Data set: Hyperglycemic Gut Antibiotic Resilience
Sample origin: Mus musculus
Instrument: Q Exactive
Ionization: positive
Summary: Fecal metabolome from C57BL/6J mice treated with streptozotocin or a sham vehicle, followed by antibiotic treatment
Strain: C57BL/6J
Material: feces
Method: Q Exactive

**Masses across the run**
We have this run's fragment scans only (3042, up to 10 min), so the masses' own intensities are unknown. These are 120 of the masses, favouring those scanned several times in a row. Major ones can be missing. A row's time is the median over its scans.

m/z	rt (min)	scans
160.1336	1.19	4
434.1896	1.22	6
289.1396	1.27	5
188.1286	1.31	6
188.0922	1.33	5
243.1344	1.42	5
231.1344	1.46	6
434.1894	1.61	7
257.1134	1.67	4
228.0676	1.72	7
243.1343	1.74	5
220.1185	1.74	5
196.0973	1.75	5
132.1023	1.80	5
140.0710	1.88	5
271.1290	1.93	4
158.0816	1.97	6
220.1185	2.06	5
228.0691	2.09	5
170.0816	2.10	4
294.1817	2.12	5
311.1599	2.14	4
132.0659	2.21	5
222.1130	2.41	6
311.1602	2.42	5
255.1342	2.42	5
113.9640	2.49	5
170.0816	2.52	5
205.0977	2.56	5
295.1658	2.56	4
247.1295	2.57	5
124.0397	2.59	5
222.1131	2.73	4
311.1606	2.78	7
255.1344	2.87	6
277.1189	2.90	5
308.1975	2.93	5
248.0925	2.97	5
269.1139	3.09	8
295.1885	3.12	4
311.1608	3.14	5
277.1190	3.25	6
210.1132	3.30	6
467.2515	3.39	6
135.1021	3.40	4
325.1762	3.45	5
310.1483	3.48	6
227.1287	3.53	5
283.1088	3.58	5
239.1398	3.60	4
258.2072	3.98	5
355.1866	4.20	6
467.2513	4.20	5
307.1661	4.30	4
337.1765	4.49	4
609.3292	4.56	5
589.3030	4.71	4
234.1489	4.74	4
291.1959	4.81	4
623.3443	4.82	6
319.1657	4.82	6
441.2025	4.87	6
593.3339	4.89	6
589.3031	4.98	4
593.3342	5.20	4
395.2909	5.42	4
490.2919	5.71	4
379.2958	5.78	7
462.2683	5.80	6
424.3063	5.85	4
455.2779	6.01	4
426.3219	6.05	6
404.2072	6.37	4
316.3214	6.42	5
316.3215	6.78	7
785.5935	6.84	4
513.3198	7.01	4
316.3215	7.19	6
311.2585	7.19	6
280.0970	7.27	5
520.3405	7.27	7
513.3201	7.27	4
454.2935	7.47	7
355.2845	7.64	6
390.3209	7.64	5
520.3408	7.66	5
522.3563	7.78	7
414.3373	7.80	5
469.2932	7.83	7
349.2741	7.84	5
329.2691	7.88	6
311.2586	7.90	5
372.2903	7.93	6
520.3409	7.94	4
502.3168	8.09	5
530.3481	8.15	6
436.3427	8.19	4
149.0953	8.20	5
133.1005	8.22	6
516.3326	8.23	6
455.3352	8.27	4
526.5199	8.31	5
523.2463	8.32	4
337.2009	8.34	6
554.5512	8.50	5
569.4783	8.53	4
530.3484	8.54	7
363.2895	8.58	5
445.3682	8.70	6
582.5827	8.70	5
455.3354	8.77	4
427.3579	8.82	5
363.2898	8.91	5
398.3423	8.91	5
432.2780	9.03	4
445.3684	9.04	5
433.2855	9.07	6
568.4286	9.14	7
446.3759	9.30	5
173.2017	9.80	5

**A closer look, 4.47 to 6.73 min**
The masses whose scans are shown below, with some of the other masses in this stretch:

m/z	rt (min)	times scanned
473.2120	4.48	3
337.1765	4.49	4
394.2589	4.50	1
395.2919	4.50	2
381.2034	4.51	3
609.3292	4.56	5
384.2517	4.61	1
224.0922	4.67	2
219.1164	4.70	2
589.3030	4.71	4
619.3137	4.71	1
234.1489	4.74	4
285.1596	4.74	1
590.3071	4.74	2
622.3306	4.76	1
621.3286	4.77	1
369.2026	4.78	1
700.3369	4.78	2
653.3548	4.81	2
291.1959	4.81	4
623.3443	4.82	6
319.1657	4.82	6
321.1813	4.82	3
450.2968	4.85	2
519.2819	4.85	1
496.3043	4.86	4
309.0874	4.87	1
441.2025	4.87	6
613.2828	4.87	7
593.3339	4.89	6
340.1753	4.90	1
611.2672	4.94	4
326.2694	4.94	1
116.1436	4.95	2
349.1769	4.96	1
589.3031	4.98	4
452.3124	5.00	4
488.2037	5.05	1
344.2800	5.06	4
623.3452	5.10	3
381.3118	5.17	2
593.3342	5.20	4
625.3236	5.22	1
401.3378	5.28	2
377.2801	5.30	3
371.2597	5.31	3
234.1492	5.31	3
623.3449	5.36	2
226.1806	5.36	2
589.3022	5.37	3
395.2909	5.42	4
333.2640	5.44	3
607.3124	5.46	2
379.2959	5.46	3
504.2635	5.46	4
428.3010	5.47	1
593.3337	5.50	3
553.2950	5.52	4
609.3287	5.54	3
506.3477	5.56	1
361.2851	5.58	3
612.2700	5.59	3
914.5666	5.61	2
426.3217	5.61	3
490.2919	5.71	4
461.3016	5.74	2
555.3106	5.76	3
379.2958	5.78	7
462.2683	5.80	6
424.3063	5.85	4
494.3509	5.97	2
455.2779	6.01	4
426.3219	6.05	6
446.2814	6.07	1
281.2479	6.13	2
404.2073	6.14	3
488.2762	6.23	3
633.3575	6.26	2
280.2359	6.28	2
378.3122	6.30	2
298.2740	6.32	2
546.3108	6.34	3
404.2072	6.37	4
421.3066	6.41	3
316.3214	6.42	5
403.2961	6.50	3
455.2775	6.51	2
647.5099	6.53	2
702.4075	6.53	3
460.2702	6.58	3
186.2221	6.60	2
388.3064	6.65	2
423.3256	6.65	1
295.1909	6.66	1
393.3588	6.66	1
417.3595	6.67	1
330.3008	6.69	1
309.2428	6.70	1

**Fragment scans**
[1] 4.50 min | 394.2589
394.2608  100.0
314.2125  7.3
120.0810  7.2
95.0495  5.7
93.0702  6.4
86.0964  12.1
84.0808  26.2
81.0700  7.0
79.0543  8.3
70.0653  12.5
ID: Best ion formula, uncertain: C22H36NO5+.
Peak formulas, by exact mass: 394.2608 C22H36NO5+ precursor; 314.2125 C20H28NO2+; 120.0810 C8H10N+; 95.0495 C6H7O+; 93.0702 C7H9+; 86.0964 C5H12N+; 84.0808 C5H10N+; 81.0700 C6H9+; 79.0543 C6H7+; 70.0653 C4H8N+

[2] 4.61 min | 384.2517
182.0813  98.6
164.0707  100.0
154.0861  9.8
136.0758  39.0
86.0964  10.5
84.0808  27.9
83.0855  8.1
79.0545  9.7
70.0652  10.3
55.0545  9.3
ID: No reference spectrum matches. No formula scored well. By mass alone: 136.0758 C8H10NO+, 86.0964 C5H12N+, 84.0808 C5H10N+, 83.0855 C6H11+, 79.0545 C6H7+, 70.0652 C4H8N+, 55.0545 C4H7+.

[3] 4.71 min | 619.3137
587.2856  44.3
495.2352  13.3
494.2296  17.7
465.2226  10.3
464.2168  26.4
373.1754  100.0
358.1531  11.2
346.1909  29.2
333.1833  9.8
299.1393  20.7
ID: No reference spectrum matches. No formula scored well. Neutral losses: CH4O to 587.2856.

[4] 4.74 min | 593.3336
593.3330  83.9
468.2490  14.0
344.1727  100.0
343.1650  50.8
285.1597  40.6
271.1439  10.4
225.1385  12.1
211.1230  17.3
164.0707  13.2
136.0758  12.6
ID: C33H45N4O6+; most likely C33H44N4O6 as [M+H]+. No structure assigned.
Peak formulas, by exact mass: 593.3330 C33H45N4O6+ precursor; 468.2490 C26H34N3O5+; 344.1727 C19H24N2O4+•; 343.1650 C19H23N2O4+; 285.1597 C17H21N2O2+; 271.1439 C16H19N2O2+; 225.1385 C15H17N2+; 211.1230 C14H15N2+; 164.0707 C9H10NO2+; 136.0758 C8H10NO+
Possible structures for C33H44N4O6 [M+H]+ (probability): 0.17 CCC1=C(C)C(CC2=NC(=Cc3[nH]c(CC4NC(=O)C(C)C4CC)c(C)c3CCC(=O)O)C(CCC(=O)O)=C2C)NC1=O (in silico); 0.83 other

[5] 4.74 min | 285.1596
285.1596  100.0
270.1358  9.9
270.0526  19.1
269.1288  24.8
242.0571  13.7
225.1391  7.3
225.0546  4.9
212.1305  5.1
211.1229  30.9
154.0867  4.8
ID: Likely calcium adduct ion: CaC11H28NO3Na+.

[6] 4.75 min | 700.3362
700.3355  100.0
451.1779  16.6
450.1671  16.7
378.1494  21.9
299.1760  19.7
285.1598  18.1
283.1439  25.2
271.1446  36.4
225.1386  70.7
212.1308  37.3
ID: Best ion formula, uncertain: C32H55NNaO12S+. This ion alone may not settle the call.

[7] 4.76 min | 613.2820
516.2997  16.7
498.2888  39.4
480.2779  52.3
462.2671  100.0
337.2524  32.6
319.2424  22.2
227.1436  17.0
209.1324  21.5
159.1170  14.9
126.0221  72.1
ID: Composition C26H49N2O10S2+; not identified further.
Peak formulas, by exact mass: 516.2997 C26H46NO7S+; 227.1436 C16H19O+; 159.1170 C12H15+; 126.0221 C2H8NO3S+

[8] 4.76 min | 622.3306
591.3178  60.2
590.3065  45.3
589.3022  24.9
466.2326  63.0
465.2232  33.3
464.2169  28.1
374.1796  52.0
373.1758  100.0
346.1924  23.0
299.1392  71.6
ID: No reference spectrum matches. No formula scored well.

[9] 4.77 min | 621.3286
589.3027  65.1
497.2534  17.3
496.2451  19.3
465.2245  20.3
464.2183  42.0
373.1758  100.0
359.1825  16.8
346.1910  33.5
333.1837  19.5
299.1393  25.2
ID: C34H45N4O7+; most likely C34H44N4O7 as [M+H]+. No structure assigned.
Peak formulas, by exact mass: 589.3027 C33H41N4O6+; 497.2534 C29H37O7+; 496.2451 C27H34N3O6+; 464.2183 C26H30N3O5+; 373.1758 C20H25N2O5+; 359.1825 C16H27N2O7+; 346.1910 C22H24N3O+; 299.1393 C17H19N2O3+
Possible structures for C34H44N4O7 [M+H]+ (probability): 0.08 CCC1=C(C)C(Cc2[nH]c(C=C3N=C(C=C4NC(=O)C(C)C4C(C)OC)C(C)=C3CCC(=O)O)c(CCC(=O)O)c2C)NC1=O (in silico); 0.05 CCC1=C(C)C(=O)NC1Cc1[nH]c(C=C2N=C(C=C3NC(=O)C(C)C3C(C)OC)C(C)=C2CCC(=O)O)c(CCC(=O)O)c1C (in silico); 0.87 other

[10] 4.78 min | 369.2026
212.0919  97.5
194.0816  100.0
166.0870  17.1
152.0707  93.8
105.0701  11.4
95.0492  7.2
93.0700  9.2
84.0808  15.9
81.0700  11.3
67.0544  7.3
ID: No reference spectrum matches. Candidate ion formulas, none certain: C18H29N2O6+ 0.72. Under C18H29N2O6+: assigned product ions: 212.0919 C10H14NO4+, 194.0816 C10H12NO3+, 166.0870 C9H12NO2+, 152.0707 C8H10NO2+, 105.0701 C8H9+, 95.0492 C6H7O+, 93.0700 C7H9+, 84.0808 C5H10N+, 81.0700 C6H9+, 67.0544 C5H7+.

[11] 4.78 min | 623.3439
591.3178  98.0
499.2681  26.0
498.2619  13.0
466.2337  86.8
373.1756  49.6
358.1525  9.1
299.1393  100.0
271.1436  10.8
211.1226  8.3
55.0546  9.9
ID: C34H47N4O7+; most likely C34H46N4O7 as [M+H]+. No structure assigned.
Peak formulas, by exact mass: 591.3178 C33H43N4O6+; 466.2337 C26H32N3O5+; 373.1756 C20H25N2O5+; 299.1393 C17H19N2O3+; 271.1436 C16H19N2O2+; 211.1226 C14H15N2+; 55.0546 C4H7+

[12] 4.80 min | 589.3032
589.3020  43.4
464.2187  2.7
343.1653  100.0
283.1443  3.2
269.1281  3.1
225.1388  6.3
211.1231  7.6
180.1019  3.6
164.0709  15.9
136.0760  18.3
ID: Tentatively C=CC1=C(C)C(CC2=NC(=Cc3[nH]c(CC4NC(=O)C(C)=C4CC)c(C)c3CCC(=O)O)C(CCC(=O)O)=C2C)NC1=O (C33H40N4O6, [M+H]+).
Peak formulas, by exact mass: 589.3020 C33H41N4O6+ precursor; 343.1653 C19H23N2O4+; 225.1388 C15H17N2+; 211.1231 C14H15N2+; 164.0709 C9H10NO2+; 136.0760 C8H10NO+
Possible structures for C33H40N4O6 [M+H]+ (probability): 0.64 C=CC1=C(C)C(CC2=NC(=Cc3[nH]c(CC4NC(=O)C(C)=C4CC)c(C)c3CCC(=O)O)C(CCC(=O)O)=C2C)NC1=O; 0.36 other

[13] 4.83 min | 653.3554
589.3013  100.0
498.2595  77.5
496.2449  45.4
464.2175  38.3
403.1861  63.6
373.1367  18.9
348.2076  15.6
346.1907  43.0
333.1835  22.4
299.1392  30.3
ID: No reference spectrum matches. No formula scored well.

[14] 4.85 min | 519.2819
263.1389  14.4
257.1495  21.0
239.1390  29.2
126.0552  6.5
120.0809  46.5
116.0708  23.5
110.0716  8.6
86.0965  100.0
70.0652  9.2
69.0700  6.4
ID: C26H39N4O7+; most likely C26H38N4O7 as [M+H]+. No structure assigned. Likely class: Carboxylic acids and derivatives.
Peak formulas, by exact mass: 263.1389 C14H19N2O3+; 257.1495 C12H21N2O4+; 239.1390 C12H19N2O3+; 126.0552 C6H8NO2+; 120.0809 C8H10N+; 116.0708 C5H10NO2+; 110.0716 C5H8N3+; 86.0965 C5H12N+; 70.0652 C4H8N+; 69.0700 C5H9+
Possible structures for C26H38N4O7 [M+H]+ (probability): 0.12 CCC(C)C(NC(=O)C(NC(C)=O)C(C)O)C(=O)NC(Cc1ccccc1)C(=O)N1CCCC1C(=O)O (in silico); 0.88 other

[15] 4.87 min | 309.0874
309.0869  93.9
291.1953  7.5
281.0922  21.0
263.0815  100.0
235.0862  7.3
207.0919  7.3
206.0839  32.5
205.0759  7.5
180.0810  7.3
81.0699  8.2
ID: [M+H]+ of C17H12N2O4, probably Flazin, O=C(O)c1cc2c([nH]c3ccccc32)c(-c2ccc(CO)o2)n1. Likely class: Harmala alkaloids.
Peak formulas, by exact mass: 309.0869 C17H13N2O4+ precursor; 281.0922 C16H13N2O3+; 263.0815 C16H11N2O2+; 235.0862 C15H11N2O+; 207.0919 C14H11N2+; 206.0839 C14H10N2+•; 205.0759 C14H9N2+; 180.0810 C13H10N+
Possible structures for C17H12N2O4 [M+H]+ (probability): 0.71 Flazin, O=C(O)c1cc2c([nH]c3ccccc32)c(-c2ccc(CO)o2)n1; 0.29 other

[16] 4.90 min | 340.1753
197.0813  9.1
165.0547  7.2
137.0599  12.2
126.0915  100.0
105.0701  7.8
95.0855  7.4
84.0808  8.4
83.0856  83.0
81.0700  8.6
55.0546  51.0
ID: Best ion formula, uncertain: C17H26NO6+.
Peak formulas, by exact mass: 197.0813 C10H13O4+; 165.0547 C9H9O3+; 137.0599 C8H9O2+; 126.0915 C7H12NO+; 105.0701 C8H9+; 95.0855 C7H11+; 84.0808 C5H10N+; 83.0856 C6H11+; 81.0700 C6H9+; 55.0546 C4H7+

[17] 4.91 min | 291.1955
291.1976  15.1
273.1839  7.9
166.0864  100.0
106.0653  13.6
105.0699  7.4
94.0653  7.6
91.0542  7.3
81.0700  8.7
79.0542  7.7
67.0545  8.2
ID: Composition C18H27O3+; not identified further. Some main peaks are unassigned, so the spectrum may be mixed.

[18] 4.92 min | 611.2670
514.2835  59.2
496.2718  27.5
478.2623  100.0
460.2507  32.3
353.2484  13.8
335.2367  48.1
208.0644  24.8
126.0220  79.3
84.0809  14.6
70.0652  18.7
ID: C26H47N2O10S2+; most likely C26H43NO10S2 as [M+NH4]+. No structure assigned.
Peak formulas, by exact mass: 514.2835 C26H44NO7S+; 460.2507 C23H40O7S+•; 208.0644 C7H14NO4S+; 126.0220 C2H8NO3S+; 84.0809 C5H10N+; 70.0652 C4H8N+
Possible structures for C26H43NO10S2 [M+NH4]+ (probability): 0.06 CC(CCC(=O)NCCS(=O)(=O)O)C1CCC2C3C(=O)CC4CC(OS(=O)(=O)O)CCC4(C)C3CC(O)C12C (in silico); 0.04 CC(CCC(=O)NCCS(=O)(=O)O)C1CCC2C3C(OS(=O)(=O)O)CC4CC(=O)CCC4(C)C3CC(O)C12C (in silico); 0.90 other

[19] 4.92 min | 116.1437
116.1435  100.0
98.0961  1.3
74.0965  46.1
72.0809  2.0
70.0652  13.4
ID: C7H18N+; most likely C7H17N as [M+H]+. No structure assigned.
Peak formulas, by exact mass: 116.1435 C7H18N+ precursor; 74.0965 C4H12N+; 72.0809 C4H10N+
Possible structures for C7H17N [M+H]+ (probability): 0.17 Butylisopropylamine, CCCCNC(C)C; 0.03 methanidyl(dipropyl)azanium, [CH2-][NH+](CCC)CCC; 0.80 other

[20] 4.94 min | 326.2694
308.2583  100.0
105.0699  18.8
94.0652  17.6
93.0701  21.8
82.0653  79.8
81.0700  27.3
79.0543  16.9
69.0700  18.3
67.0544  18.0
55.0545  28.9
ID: A weak lead: SPB 19:3;O3, C19H35NO3, [M+H]+.
Peak formulas, by exact mass: 308.2583 C19H34NO2+; 105.0699 C8H9+; 94.0652 C6H8N+; 93.0701 C7H9+; 82.0653 C5H8N+; 81.0700 C6H9+; 79.0543 C6H7+; 69.0700 C5H9+; 67.0544 C5H7+; 55.0545 C4H7+

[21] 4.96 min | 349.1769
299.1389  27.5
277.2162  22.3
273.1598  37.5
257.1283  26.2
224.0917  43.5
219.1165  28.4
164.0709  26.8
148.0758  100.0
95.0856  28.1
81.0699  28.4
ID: Best ion formula, uncertain: C18H25N2O5+. This ion alone may not settle the call.
Peak formulas, by exact mass: 299.1389 C17H19N2O3+; 273.1598 C16H21N2O2+; 257.1283 C15H17N2O2+; 224.0917 C11H14NO4+; 219.1165 C17H15+; 164.0709 C9H10NO2+; 148.0758 C9H10NO+; 95.0856 C7H11+; 81.0699 C6H9+

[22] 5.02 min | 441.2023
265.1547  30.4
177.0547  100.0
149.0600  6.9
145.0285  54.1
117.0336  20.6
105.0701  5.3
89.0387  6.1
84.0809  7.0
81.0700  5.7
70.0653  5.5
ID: [M+H]+ of C24H28N2O6, probably Diferuloyl putrescine, COc1cc(C=CC(=O)NCCCCNC(=O)C=Cc2ccc(O)c(OC)c2)ccc1O. Likely class: Cinnamic acids and derivatives.
Peak formulas, by exact mass: 265.1547 C14H21N2O3+ from *NCCCCNC(=O)C=Cc1ccc(O)c(OC)c1; 177.0547 C10H9O3+ feruloyl acylium; 149.0600 C9H9O2+ from *C=Cc1ccc(O)c(OC)c1; 145.0285 C9H5O2+; 117.0336 C8H5O+; 105.0701 C8H9+; 89.0387 C7H5+; 84.0809 C5H10N+; 81.0700 C6H9+; 70.0653 C4H8N+
Possible structures for C24H28N2O6 [M+H]+ (probability): 0.83 Diferuloyl putrescine, COc1cc(C=CC(=O)NCCCCNC(=O)C=Cc2ccc(O)c(OC)c2)ccc1O; 0.17 other

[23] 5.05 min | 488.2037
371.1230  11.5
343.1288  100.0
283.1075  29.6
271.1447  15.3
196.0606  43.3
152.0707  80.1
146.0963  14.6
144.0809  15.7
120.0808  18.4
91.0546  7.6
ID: C24H30N3O8+; most likely C24H29N3O8 as [M+H]+. No structure assigned.
Peak formulas, by exact mass: 371.1230 C19H19N2O6+; 343.1288 C18H19N2O5+; 283.1075 C16H15N2O3+; 271.1447 C16H19N2O2+; 196.0606 C9H10NO4+; 152.0707 C8H10NO2+; 146.0963 C10H12N+; 144.0809 C10H10N+; 120.0808 C8H10N+; 91.0546 C7H7+

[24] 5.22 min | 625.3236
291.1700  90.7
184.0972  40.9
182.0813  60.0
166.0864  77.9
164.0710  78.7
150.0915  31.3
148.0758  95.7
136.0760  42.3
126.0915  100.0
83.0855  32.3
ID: Best ion formula, uncertain: C33H45N4O8+.
Peak formulas, by exact mass: 291.1700 C16H23N2O3+; 184.0972 C9H14NO3+; 182.0813 C9H12NO3+; 166.0864 C9H12NO2+; 164.0710 C9H10NO2+; 150.0915 C9H12NO+; 148.0758 C9H10NO+; 136.0760 C8H10NO+; 126.0915 C7H12NO+; 83.0855 C6H11+

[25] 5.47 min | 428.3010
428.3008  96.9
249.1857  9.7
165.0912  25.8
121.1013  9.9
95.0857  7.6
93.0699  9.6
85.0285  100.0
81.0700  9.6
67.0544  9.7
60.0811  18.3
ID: [M+H]+ of CAR 16:2;O2, C23H41NO6 (rule-based lipid annotation). The places of the oxygens and of any double bond are not determined.
Peak formulas, by exact mass: 428.3008 C23H42NO6+ precursor; 249.1857 C16H25O2+; 165.0912 C10H13O2+; 121.1013 C9H13+; 95.0857 C7H11+; 93.0699 C7H9+; 85.0285 C4H5O2+; 81.0700 C6H9+; 67.0544 C5H7+; 60.0811 C3H10N+

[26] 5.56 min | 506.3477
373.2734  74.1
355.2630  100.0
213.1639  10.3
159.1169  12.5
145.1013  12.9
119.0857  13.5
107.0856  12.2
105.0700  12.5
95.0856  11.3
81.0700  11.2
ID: Best ion formula, uncertain: C29H48NO6+.
Peak formulas, by exact mass: 373.2734 C24H37O3+; 355.2630 C24H35O2+; 213.1639 C16H21+; 159.1169 C12H15+; 145.1013 C11H13+; 119.0857 C9H11+; 107.0856 C8H11+; 105.0700 C8H9+; 95.0856 C7H11+; 81.0700 C6H9+

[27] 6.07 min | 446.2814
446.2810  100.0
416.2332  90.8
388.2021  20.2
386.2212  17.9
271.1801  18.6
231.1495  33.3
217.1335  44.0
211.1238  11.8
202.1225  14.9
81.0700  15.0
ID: Best ion formula, uncertain: C28H36N3O2+.
Peak formulas, by exact mass: 446.2810 C28H36N3O2+ precursor; 416.2332 C26H30N3O2+; 388.2021 C24H26N3O2+; 386.2212 C25H28N3O+; 271.1801 C17H23N2O+; 231.1495 C14H19N2O+; 217.1335 C13H17N2O+; 211.1238 C14H15N2+; 202.1225 C13H16NO+; 81.0700 C6H9+

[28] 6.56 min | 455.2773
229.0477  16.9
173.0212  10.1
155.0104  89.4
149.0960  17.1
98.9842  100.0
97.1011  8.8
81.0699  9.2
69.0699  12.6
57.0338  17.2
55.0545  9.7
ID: C21H44O8P+; most likely C21H43O8P as [M+H]+. No structure assigned. Likely class: Glycerophospholipids.
Peak formulas, by exact mass: 229.0477 C6H14O7P+; 173.0212 C3H10O6P+; 155.0104 C3H8O5P+; 149.0960 C10H13O+; 98.9842 H4O4P+; 97.1011 C7H13+; 81.0699 C6H9+; 69.0699 C5H9+; 57.0338 C3H5O+; 55.0545 C4H7+

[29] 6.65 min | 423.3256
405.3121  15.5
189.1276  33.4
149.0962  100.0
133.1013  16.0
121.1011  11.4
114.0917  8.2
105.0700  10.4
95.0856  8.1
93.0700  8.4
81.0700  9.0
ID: Composition C29H43O2+; not identified further.
Peak formulas, by exact mass: 189.1276 C13H17O+; 149.0962 C10H13O+; 133.1013 C10H13+; 121.1011 C9H13+; 105.0700 C8H9+; 95.0856 C7H11+; 93.0700 C7H9+; 81.0700 C6H9+

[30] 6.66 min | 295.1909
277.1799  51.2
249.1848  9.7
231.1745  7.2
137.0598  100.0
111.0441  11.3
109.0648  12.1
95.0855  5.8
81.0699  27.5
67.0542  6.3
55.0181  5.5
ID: C17H27O4+; most likely C17H26O4 as [M+H]+. No structure assigned.
Peak formulas, by exact mass: 277.1799 C17H25O3+; 249.1848 C16H25O2+; 231.1745 C16H23O+; 137.0598 C8H9O2+; 111.0441 C6H7O2+; 109.0648 C7H9O+; 95.0855 C7H11+; 81.0699 C6H9+; 67.0542 C5H7+; 55.0181 C3H3O+

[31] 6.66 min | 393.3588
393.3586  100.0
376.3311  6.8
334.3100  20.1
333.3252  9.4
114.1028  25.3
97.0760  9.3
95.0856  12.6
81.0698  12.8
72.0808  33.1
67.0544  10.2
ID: C23H45N4O+; most likely C23H44N4O as [M+H]+. No structure assigned.
Peak formulas, by exact mass: 393.3586 C23H45N4O+ precursor; 376.3311 C23H42N3O+; 334.3100 C22H40NO+; 333.3252 C22H41N2+; 114.1028 C5H12N3+; 97.0760 C5H9N2+; 95.0856 C7H11+; 81.0698 C6H9+; 72.0808 C4H10N+; 67.0544 C5H7+

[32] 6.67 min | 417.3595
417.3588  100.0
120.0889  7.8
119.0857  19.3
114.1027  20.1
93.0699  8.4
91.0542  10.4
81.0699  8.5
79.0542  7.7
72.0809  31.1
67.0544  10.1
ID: C25H45N4O+; most likely C25H44N4O as [M+H]+. No structure assigned.
Peak formulas, by exact mass: 417.3588 C25H45N4O+ precursor; 119.0857 C9H11+; 114.1027 C5H12N3+; 93.0699 C7H9+; 91.0542 C7H7+; 81.0699 C6H9+; 79.0542 C6H7+; 72.0809 C4H10N+; 67.0544 C5H7+

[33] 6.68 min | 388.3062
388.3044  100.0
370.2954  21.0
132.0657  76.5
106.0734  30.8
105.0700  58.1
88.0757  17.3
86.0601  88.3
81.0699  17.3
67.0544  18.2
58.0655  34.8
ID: Best ion formula, uncertain: C21H42NO5+.
Peak formulas, by exact mass: 388.3044 C21H42NO5+ precursor; 370.2954 C21H40NO4+; 132.0657 C5H10NO3+; 105.0700 C8H9+; 88.0757 C4H10NO+; 86.0601 C4H8NO+; 81.0699 C6H9+; 67.0544 C5H7+; 58.0655 C3H8N+
Possible structures for C21H41NO5 [M+H]+ (probability): 0.17 Mycestericin F, CCCCCCC(=O)CCCCCCCCCCC(O)C(N)(CO)C(=O)O; 0.83 other

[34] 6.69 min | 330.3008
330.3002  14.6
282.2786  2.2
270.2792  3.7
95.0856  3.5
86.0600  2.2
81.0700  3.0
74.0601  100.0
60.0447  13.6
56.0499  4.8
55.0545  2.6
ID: Composition C19H40NO3+; not identified further.
Peak formulas, by exact mass: 330.3002 C19H40NO3+ precursor; 74.0601 C3H8NO+; 60.0447 C2H6NO+; 56.0499 C3H6N+

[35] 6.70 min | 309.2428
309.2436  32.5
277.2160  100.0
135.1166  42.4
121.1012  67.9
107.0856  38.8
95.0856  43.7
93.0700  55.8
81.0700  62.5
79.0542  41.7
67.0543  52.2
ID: Composition C19H33O3+; not identified further.
Peak formulas, by exact mass: 309.2436 C19H33O3+ precursor; 277.2160 C18H29O2+; 135.1166 C10H15+; 121.1012 C9H13+; 107.0856 C8H11+; 95.0856 C7H11+; 93.0700 C7H9+; 81.0700 C6H9+; 79.0542 C6H7+; 67.0543 C5H7+

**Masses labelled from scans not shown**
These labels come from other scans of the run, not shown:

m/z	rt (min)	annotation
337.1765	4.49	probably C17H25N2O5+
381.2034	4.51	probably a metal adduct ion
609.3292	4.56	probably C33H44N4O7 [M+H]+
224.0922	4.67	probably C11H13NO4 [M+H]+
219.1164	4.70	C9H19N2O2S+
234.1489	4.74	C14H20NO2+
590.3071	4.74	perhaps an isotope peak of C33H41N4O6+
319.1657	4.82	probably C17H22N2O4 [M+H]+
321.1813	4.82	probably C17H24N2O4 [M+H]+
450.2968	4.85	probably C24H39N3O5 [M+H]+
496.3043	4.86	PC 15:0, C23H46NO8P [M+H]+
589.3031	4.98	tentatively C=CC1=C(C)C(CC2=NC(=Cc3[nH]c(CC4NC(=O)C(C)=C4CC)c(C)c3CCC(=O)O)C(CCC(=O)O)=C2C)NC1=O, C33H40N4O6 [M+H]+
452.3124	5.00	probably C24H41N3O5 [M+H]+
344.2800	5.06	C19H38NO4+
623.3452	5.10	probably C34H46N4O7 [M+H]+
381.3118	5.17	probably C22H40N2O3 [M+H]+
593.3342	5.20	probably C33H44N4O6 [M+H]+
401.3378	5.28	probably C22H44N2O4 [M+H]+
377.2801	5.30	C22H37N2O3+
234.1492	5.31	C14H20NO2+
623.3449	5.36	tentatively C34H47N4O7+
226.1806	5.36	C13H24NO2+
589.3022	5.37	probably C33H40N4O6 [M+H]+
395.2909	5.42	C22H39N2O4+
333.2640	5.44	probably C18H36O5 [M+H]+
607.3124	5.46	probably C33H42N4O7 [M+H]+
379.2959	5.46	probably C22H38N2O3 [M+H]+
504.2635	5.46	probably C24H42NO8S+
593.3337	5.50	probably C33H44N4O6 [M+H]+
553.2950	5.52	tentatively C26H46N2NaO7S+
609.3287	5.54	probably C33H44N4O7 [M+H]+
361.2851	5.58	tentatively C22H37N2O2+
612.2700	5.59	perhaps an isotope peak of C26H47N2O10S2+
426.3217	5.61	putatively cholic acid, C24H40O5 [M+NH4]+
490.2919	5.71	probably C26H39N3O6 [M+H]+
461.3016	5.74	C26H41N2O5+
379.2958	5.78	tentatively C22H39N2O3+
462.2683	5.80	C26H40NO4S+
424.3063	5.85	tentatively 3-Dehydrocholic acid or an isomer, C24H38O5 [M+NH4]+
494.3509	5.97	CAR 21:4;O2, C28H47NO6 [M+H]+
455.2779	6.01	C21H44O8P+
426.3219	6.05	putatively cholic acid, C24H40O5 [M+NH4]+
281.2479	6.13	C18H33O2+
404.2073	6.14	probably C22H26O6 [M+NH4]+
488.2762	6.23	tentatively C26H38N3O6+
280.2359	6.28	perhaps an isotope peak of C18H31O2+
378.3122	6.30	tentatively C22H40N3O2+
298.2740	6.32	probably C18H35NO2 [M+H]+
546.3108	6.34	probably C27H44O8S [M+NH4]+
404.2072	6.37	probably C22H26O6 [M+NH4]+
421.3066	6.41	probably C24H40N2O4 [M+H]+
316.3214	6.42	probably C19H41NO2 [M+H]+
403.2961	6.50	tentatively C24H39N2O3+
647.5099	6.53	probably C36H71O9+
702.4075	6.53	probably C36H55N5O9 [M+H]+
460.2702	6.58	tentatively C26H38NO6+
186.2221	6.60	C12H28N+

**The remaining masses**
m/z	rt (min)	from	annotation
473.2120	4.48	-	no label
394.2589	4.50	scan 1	tentatively C22H36NO5+
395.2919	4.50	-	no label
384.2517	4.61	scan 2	no label
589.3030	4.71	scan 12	tentatively C=CC1=C(C)C(CC2=NC(=Cc3[nH]c(CC4NC(=O)C(C)=C4CC)c(C)c3CCC(=O)O)C(CCC(=O)O)=C2C)NC1=O, C33H40N4O6 [M+H]+
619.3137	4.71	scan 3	no label
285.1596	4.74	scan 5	probably a calcium adduct ion
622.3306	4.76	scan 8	no label
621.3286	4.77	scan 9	probably C34H44N4O7 [M+H]+
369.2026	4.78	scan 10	no label
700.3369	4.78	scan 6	tentatively C32H55NNaO12S+
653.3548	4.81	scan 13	no label
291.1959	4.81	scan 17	probably C18H27O3+ (the spectrum may be mixed)
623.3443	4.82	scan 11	probably C34H46N4O7 [M+H]+
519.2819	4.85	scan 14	probably C26H38N4O7 [M+H]+
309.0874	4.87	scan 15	likely Flazin, C17H12N2O4 [M+H]+
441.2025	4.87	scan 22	likely Diferuloyl putrescine, C24H28N2O6 [M+H]+
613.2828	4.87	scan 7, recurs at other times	C26H49N2O10S2+ (perhaps background, or a peak's tail)
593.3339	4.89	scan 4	probably C33H44N4O6 [M+H]+
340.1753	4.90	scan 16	tentatively C17H26NO6+
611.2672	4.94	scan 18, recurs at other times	probably C26H43NO10S2 [M+NH4]+ (perhaps background, or a peak's tail)
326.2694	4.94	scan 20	tentatively SPB 19:3;O3, C19H35NO3 [M+H]+
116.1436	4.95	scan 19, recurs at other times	probably C7H17N [M+H]+ (perhaps background, or a peak's tail)
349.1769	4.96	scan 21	tentatively C18H25N2O5+
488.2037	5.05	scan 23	probably C24H29N3O8 [M+H]+
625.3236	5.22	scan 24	tentatively C33H45N4O8+
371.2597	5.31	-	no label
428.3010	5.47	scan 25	CAR 16:2;O2, C23H41NO6 [M+H]+
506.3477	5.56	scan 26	tentatively C29H48NO6+
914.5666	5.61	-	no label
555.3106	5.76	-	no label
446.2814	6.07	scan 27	tentatively C28H36N3O2+
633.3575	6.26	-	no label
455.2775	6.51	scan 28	probably C21H43O8P [M+H]+
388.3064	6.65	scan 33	tentatively C21H42NO5+
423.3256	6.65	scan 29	C29H43O2+
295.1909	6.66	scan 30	probably C17H26O4 [M+H]+
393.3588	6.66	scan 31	probably C23H44N4O [M+H]+
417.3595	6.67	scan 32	probably C25H44N4O [M+H]+
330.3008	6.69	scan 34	C19H40NO3+
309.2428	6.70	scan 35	C19H33O3+